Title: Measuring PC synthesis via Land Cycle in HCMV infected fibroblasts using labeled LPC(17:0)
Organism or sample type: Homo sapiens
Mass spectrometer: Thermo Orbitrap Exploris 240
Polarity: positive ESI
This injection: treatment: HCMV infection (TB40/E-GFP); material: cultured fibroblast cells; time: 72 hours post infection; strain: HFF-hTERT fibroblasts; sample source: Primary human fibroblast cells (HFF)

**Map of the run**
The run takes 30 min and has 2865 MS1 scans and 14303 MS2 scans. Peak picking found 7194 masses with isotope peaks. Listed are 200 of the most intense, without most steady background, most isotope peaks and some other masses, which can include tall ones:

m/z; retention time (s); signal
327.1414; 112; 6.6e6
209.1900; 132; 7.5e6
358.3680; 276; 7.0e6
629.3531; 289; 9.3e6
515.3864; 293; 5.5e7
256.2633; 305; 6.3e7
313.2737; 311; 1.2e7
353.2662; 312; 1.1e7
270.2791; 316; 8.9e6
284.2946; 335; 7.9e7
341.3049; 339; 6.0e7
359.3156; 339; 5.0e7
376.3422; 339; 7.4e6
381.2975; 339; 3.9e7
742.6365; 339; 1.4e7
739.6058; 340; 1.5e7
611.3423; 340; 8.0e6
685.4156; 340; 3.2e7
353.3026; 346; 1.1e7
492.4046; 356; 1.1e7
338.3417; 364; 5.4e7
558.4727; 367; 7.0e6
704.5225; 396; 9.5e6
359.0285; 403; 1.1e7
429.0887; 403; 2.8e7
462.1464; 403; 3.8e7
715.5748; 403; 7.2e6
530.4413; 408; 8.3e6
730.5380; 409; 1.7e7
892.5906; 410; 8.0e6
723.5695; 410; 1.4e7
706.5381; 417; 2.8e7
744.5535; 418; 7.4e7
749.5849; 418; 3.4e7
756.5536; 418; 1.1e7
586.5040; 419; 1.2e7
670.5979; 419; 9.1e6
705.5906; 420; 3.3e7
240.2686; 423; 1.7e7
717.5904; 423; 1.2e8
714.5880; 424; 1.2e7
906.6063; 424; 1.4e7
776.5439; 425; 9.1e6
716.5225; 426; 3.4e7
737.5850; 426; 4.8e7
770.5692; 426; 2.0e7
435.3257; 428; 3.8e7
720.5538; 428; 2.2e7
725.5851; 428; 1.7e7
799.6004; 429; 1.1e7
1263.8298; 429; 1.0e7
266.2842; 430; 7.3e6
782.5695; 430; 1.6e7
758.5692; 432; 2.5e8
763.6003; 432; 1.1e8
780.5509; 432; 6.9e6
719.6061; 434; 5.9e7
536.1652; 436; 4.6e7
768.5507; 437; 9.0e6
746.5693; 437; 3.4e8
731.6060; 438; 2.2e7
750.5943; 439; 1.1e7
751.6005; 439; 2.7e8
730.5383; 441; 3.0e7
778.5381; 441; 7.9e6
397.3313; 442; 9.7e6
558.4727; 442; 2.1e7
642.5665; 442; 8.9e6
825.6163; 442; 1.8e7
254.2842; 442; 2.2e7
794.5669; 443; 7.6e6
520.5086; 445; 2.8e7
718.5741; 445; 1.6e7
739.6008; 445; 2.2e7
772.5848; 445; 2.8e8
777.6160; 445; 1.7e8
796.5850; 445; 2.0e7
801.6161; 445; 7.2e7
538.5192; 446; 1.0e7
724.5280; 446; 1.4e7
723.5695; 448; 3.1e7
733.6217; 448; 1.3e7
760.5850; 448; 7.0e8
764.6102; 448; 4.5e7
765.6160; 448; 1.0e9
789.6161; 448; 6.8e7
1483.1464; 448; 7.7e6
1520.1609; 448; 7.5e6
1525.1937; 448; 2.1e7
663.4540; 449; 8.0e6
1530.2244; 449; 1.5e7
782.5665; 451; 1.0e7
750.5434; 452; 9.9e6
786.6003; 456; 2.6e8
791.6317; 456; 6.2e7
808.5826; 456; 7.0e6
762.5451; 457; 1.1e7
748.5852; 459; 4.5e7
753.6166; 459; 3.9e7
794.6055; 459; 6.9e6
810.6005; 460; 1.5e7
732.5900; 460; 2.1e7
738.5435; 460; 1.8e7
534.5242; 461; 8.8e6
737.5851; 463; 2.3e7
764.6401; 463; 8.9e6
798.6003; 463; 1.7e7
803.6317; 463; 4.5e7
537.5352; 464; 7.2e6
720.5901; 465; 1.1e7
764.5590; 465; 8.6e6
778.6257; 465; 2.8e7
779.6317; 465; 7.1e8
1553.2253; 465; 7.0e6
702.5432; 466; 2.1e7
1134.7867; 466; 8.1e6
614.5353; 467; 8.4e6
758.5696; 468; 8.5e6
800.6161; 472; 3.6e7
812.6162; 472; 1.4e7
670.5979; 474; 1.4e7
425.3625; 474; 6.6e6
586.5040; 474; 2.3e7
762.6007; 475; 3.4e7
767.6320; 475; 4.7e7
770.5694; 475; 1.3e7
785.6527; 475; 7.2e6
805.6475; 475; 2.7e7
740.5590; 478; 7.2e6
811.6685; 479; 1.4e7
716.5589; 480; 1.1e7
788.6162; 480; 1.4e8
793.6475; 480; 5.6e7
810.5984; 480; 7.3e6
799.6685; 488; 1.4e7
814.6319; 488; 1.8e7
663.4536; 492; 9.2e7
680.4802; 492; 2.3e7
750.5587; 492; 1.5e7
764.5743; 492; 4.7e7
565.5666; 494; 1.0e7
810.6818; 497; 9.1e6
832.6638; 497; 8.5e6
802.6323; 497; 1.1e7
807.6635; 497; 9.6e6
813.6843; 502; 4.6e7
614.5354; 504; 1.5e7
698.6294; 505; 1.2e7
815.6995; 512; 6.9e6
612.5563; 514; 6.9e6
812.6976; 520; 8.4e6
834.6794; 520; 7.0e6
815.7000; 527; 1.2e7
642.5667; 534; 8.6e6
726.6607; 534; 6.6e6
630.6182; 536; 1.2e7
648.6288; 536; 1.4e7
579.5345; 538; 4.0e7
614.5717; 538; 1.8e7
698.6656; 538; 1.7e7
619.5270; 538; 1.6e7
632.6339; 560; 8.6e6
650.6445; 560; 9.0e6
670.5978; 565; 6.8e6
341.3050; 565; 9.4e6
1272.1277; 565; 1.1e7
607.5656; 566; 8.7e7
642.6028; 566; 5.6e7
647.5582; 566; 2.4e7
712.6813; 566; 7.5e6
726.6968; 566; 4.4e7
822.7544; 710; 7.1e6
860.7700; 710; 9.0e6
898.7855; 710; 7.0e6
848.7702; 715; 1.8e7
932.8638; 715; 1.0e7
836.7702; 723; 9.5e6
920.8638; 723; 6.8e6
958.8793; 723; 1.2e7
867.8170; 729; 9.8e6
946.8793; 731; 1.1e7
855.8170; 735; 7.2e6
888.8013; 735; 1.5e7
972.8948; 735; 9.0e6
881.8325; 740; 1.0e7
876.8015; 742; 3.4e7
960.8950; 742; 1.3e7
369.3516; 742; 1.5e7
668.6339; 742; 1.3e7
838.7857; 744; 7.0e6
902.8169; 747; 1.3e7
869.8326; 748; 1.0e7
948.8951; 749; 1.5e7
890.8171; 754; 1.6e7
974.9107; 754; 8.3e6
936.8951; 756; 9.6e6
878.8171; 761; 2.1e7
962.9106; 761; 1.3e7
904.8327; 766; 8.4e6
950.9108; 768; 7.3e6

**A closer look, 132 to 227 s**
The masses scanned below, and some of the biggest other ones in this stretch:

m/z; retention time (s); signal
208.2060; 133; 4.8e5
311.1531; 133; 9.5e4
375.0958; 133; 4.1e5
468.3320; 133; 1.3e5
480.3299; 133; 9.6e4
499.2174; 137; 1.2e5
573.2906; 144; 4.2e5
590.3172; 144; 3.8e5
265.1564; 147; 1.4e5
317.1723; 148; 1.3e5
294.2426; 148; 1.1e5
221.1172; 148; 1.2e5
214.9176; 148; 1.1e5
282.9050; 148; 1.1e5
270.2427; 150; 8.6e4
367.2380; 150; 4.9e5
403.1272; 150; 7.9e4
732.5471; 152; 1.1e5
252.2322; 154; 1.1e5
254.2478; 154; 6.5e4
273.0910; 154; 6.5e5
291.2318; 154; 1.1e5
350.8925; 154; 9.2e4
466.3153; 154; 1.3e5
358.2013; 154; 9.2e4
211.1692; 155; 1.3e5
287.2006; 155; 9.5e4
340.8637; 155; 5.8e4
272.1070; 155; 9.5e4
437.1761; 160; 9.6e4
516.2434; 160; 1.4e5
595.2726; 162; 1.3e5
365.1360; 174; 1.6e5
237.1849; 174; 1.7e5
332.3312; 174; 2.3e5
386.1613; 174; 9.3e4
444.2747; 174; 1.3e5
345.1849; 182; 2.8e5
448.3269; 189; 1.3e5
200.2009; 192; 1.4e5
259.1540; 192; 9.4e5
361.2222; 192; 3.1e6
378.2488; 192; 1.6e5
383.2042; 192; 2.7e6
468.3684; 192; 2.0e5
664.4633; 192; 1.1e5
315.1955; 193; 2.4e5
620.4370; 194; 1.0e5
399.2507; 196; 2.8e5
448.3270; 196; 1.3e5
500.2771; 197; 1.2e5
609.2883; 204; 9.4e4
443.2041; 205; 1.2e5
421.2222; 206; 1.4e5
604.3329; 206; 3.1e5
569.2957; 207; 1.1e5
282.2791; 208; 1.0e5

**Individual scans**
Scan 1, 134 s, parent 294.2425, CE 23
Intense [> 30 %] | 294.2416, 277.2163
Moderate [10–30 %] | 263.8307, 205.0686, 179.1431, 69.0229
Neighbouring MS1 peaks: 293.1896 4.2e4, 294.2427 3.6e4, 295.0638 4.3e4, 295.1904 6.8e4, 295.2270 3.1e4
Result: Peaks explained: 277.2163 C18H29O2+, 179.1431 C12H19O+. Ion formula C18H32NO2+; adduct and structure open.

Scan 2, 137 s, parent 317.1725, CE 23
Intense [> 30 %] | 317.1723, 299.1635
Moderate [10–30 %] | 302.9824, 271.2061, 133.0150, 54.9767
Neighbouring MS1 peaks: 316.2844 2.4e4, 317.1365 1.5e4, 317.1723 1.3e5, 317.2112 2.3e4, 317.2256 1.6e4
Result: Tentative composition C17H26NaO4+. A better scan would help confirm this.

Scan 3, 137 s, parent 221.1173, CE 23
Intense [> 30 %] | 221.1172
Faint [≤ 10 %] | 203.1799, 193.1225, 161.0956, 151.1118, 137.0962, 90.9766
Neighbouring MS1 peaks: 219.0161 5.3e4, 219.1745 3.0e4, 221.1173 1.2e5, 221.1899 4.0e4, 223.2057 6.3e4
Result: Mass differences fit CO to 193.1225, C2H4O2 to 161.0956. Ion formula C13H17O3+; adduct and structure open. A better scan would help confirm this.
Possible structures for C13H16O3 [M+H]+ (probability): 4-(2,4,5-trimethyl-3,6-dioxocyclohexa-1,4-dien-1-yl)butanal, CC1=C(C)C(=O)C(CCCC=O)=C(C)C1=O: 0.16 | something else: 0.84

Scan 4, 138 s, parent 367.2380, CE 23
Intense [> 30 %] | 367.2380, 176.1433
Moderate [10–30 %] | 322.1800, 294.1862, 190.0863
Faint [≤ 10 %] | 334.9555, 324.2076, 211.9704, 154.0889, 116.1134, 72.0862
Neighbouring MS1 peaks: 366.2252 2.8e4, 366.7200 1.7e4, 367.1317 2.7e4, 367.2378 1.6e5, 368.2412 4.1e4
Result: Peaks explained: 190.0863 C11H12NO2+, 176.1433 C12H18N+. [M+H]+ of C23H30N2O2: 2-Benzyl-2-dimethylamino-1-(4-morpholinophenyl)-1-butanone, CCC(Cc1ccccc1)(C(=O)c1ccc(N2CCOCC2)cc1)N(C)C.
Possible structures for C23H30N2O2 [M+H]+ (probability): 2-Benzyl-2-dimethylamino-1-(4-morpholinophenyl)-1-butanone, CCC(Cc1ccccc1)(C(=O)c1ccc(N2CCOCC2)cc1)N(C)C: 0.92 | something else: 0.08

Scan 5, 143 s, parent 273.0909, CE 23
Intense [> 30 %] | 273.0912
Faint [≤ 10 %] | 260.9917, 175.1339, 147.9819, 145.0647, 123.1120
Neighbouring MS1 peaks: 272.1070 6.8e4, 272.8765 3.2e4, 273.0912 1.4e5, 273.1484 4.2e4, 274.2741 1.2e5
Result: Tentative composition C19H13O2+. A better scan would help confirm this.

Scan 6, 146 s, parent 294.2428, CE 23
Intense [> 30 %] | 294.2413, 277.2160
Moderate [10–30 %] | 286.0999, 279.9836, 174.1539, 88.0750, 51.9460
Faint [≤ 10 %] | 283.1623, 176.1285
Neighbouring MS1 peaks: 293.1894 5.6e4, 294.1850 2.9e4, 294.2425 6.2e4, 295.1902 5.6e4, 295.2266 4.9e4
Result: Fragment formulas: 277.2160 C18H29O2+, 88.0750 C4H10NO+. Ion formula C18H32NO2+; adduct and structure open.

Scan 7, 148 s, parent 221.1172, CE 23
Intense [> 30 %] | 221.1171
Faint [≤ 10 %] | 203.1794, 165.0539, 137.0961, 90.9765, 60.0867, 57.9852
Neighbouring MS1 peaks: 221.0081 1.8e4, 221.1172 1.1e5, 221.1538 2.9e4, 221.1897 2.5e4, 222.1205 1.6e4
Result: Mass differences fit C4H8 to 165.0539. Tentative composition C13H17O3+. A better scan would help confirm this.

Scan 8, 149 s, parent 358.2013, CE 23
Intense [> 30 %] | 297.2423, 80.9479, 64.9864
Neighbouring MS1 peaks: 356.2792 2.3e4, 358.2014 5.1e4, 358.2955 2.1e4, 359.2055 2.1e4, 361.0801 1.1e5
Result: Tentative composition C21H28NO4+.

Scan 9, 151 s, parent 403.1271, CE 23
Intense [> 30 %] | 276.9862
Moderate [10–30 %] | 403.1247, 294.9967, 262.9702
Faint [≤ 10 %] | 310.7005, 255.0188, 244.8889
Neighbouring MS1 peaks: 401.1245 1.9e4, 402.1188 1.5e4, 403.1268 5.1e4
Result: Likely metal adduct ion.

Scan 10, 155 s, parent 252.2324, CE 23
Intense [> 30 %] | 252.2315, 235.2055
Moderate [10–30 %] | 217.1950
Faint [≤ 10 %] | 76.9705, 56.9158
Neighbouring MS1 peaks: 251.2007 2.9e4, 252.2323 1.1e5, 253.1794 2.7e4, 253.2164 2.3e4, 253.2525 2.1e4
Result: Fragment formulas: 235.2055 C16H27O+, 217.1950 C16H25+. Ion formula C16H30NO+; adduct and structure open.

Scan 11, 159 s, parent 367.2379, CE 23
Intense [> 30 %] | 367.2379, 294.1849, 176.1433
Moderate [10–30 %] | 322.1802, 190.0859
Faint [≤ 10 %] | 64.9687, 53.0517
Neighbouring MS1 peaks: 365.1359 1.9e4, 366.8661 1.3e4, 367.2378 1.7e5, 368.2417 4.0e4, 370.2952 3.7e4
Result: Fragments: 294.1849 C20H24NO+, 190.0859 C11H12NO2+, 176.1433 C12H18N+. [M+H]+ of C23H30N2O2: 2-Benzyl-2-dimethylamino-1-(4-morpholinophenyl)-1-butanone, CCC(Cc1ccccc1)(C(=O)c1ccc(N2CCOCC2)cc1)N(C)C.
Possible structures for C23H30N2O2 [M+H]+ (probability): 2-Benzyl-2-dimethylamino-1-(4-morpholinophenyl)-1-butanone, CCC(Cc1ccccc1)(C(=O)c1ccc(N2CCOCC2)cc1)N(C)C: 0.93 | something else: 0.07

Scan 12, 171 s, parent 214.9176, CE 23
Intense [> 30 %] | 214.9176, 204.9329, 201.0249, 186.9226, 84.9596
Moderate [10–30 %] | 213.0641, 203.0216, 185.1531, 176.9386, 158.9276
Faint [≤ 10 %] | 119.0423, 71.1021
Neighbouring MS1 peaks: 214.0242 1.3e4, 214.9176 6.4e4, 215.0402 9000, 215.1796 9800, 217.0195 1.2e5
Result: Likely inorganic or metal-containing ion.

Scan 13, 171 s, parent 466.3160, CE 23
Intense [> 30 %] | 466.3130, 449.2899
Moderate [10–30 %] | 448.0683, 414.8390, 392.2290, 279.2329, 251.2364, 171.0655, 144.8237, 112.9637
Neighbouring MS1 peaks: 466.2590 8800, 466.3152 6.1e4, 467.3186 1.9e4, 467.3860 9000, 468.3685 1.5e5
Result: Mass differences fit NH3 to 449.2899. No formula scored well. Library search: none.

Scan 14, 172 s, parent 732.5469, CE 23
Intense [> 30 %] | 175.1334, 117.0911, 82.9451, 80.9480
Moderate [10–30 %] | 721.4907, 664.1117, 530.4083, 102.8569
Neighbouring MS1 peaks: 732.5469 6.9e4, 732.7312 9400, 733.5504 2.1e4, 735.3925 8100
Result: Tentative composition C36H78NO13+. A better scan would help confirm this.

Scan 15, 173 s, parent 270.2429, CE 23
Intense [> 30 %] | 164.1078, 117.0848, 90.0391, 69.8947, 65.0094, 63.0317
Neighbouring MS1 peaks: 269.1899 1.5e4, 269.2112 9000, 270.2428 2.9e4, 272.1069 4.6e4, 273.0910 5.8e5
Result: Tentative composition C16H32NO2+. Much of the strong signal is not assigned to this ion.

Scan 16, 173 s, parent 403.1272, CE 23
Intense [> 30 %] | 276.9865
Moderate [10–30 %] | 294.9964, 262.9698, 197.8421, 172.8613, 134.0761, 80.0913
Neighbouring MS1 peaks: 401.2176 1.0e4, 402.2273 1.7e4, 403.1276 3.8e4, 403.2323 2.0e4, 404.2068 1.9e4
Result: Likely metal adduct ion.

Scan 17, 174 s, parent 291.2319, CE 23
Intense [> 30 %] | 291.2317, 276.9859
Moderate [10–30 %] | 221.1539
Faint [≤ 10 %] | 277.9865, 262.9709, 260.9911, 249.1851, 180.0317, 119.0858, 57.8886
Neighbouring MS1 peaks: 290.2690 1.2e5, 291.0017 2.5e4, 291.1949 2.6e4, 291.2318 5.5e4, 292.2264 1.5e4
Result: Tentative composition C19H31O2+. A better scan would help confirm this. The spectrum may be mixed.

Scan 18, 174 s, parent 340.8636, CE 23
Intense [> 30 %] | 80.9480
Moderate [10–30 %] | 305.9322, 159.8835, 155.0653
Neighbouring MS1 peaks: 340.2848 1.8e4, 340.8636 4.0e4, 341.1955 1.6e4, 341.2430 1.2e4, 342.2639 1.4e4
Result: Likely inorganic or metal-containing ion. The spectrum may be mixed.

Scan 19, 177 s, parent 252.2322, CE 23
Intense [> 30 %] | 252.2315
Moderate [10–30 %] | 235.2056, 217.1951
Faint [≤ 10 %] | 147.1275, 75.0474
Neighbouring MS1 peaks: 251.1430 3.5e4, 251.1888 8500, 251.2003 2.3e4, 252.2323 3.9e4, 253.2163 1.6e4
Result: Mass differences fit NH3 to 235.2056, H2O + NH3 to 217.1951. Ion formula C16H30NO+; adduct and structure open. A better scan would help confirm this.

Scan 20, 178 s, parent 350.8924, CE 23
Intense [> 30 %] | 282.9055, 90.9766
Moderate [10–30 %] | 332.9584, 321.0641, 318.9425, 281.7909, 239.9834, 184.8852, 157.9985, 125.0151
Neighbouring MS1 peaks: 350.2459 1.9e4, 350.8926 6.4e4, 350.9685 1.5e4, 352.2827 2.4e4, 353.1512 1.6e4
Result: Likely inorganic or metal-containing ion.

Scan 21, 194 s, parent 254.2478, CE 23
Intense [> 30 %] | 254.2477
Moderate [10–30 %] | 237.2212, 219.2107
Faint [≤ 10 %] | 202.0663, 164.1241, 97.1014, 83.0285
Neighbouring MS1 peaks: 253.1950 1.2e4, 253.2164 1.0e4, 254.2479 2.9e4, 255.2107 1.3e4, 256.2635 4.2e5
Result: Peaks explained: 237.2212 C16H29O+, 219.2107 C16H27+, 97.1014 C7H13+. Ion formula C16H32NO+; adduct and structure open.

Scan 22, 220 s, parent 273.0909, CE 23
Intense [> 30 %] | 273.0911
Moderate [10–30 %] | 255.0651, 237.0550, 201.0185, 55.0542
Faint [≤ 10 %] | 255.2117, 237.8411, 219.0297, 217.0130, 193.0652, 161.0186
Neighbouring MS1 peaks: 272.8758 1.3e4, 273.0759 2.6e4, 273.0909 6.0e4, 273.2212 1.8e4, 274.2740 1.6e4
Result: Tentative composition C19H13O2+. A better scan would help confirm this. The spectrum may be mixed.

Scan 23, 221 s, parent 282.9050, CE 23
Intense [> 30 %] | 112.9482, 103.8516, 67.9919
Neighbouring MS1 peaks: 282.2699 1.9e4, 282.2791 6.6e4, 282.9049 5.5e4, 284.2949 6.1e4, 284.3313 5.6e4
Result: Tentative composition C8H5KO3PS2+. A better scan would help confirm this. The spectrum may be mixed.

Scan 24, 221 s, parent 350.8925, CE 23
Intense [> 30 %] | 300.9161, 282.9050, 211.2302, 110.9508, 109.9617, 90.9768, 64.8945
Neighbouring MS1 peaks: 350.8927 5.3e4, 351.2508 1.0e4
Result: Likely inorganic or metal-containing ion.

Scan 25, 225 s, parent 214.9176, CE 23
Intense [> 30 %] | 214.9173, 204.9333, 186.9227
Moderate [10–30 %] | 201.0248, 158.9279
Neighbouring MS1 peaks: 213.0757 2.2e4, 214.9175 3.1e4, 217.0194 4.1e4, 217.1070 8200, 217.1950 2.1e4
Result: Mass differences fit CO to 186.9227. Fragments: 186.9227 C4HClNaO3S+, 158.9279 C3HClNaO2S+. Tentative composition C5HClNaO4S+.

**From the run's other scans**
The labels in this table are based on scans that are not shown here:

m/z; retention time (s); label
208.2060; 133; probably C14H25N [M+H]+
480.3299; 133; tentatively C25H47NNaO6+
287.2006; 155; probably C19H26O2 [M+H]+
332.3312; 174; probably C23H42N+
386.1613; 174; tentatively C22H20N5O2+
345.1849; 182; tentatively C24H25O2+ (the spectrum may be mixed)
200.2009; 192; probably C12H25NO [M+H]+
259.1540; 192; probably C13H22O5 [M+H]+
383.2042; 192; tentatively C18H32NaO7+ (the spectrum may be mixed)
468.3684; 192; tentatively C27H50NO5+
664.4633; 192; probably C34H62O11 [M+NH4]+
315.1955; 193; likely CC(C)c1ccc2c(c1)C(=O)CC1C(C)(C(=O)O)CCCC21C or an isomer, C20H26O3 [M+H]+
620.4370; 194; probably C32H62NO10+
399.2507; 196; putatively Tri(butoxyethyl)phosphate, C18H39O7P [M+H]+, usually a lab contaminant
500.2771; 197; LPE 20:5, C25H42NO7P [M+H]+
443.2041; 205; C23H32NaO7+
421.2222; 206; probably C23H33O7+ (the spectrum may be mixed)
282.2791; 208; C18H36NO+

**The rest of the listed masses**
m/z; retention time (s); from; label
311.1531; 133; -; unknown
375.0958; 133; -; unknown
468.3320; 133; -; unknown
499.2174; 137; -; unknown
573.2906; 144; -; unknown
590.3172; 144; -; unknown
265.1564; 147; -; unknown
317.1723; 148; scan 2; tentatively C17H26NaO4+
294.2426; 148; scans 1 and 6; C18H32NO2+
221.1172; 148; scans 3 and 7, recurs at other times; probably C13H17O3+ (perhaps background, or a peak's tail)
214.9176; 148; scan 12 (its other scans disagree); probably an inorganic or metal-containing ion
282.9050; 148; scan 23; tentatively C8H5KO3PS2+ (the spectrum may be mixed)
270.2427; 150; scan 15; tentatively C16H32NO2+ (the spectrum may be mixed)
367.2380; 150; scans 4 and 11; 2-Benzyl-2-dimethylamino-1-(4-morpholinophenyl)-1-butanone, C23H30N2O2 [M+H]+, usually a lab contaminant
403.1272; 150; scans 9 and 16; probably a metal adduct ion
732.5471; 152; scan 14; tentatively C36H78NO13+
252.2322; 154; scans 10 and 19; C16H30NO+
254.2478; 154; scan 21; C16H32NO+
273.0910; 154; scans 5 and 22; tentatively C19H13O2+
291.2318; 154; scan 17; tentatively C19H31O2+ (the spectrum may be mixed)
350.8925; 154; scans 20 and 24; probably an inorganic or metal-containing ion
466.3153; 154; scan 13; unknown
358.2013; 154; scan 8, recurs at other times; tentatively C21H28NO4+ (perhaps background, or a peak's tail)
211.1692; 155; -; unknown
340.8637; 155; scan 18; probably an inorganic or metal-containing ion
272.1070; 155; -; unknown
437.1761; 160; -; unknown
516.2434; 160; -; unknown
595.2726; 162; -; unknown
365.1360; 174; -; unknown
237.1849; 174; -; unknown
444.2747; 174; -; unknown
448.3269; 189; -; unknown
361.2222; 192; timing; probably [M+H]+ of the molecule that gives 383.2042 (tentatively C18H32O7)
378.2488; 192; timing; probably [M+NH4]+ of the molecule that gives 383.2042 (tentatively C18H32O7)
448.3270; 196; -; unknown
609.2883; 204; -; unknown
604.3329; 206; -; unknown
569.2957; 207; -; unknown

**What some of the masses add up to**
- At 192 s, 3 masses probably come from one molecule, C18H32O7: 383.2042 [M+Na]+, 361.2222 [M+H]+ and 378.2488 [M+NH4]+.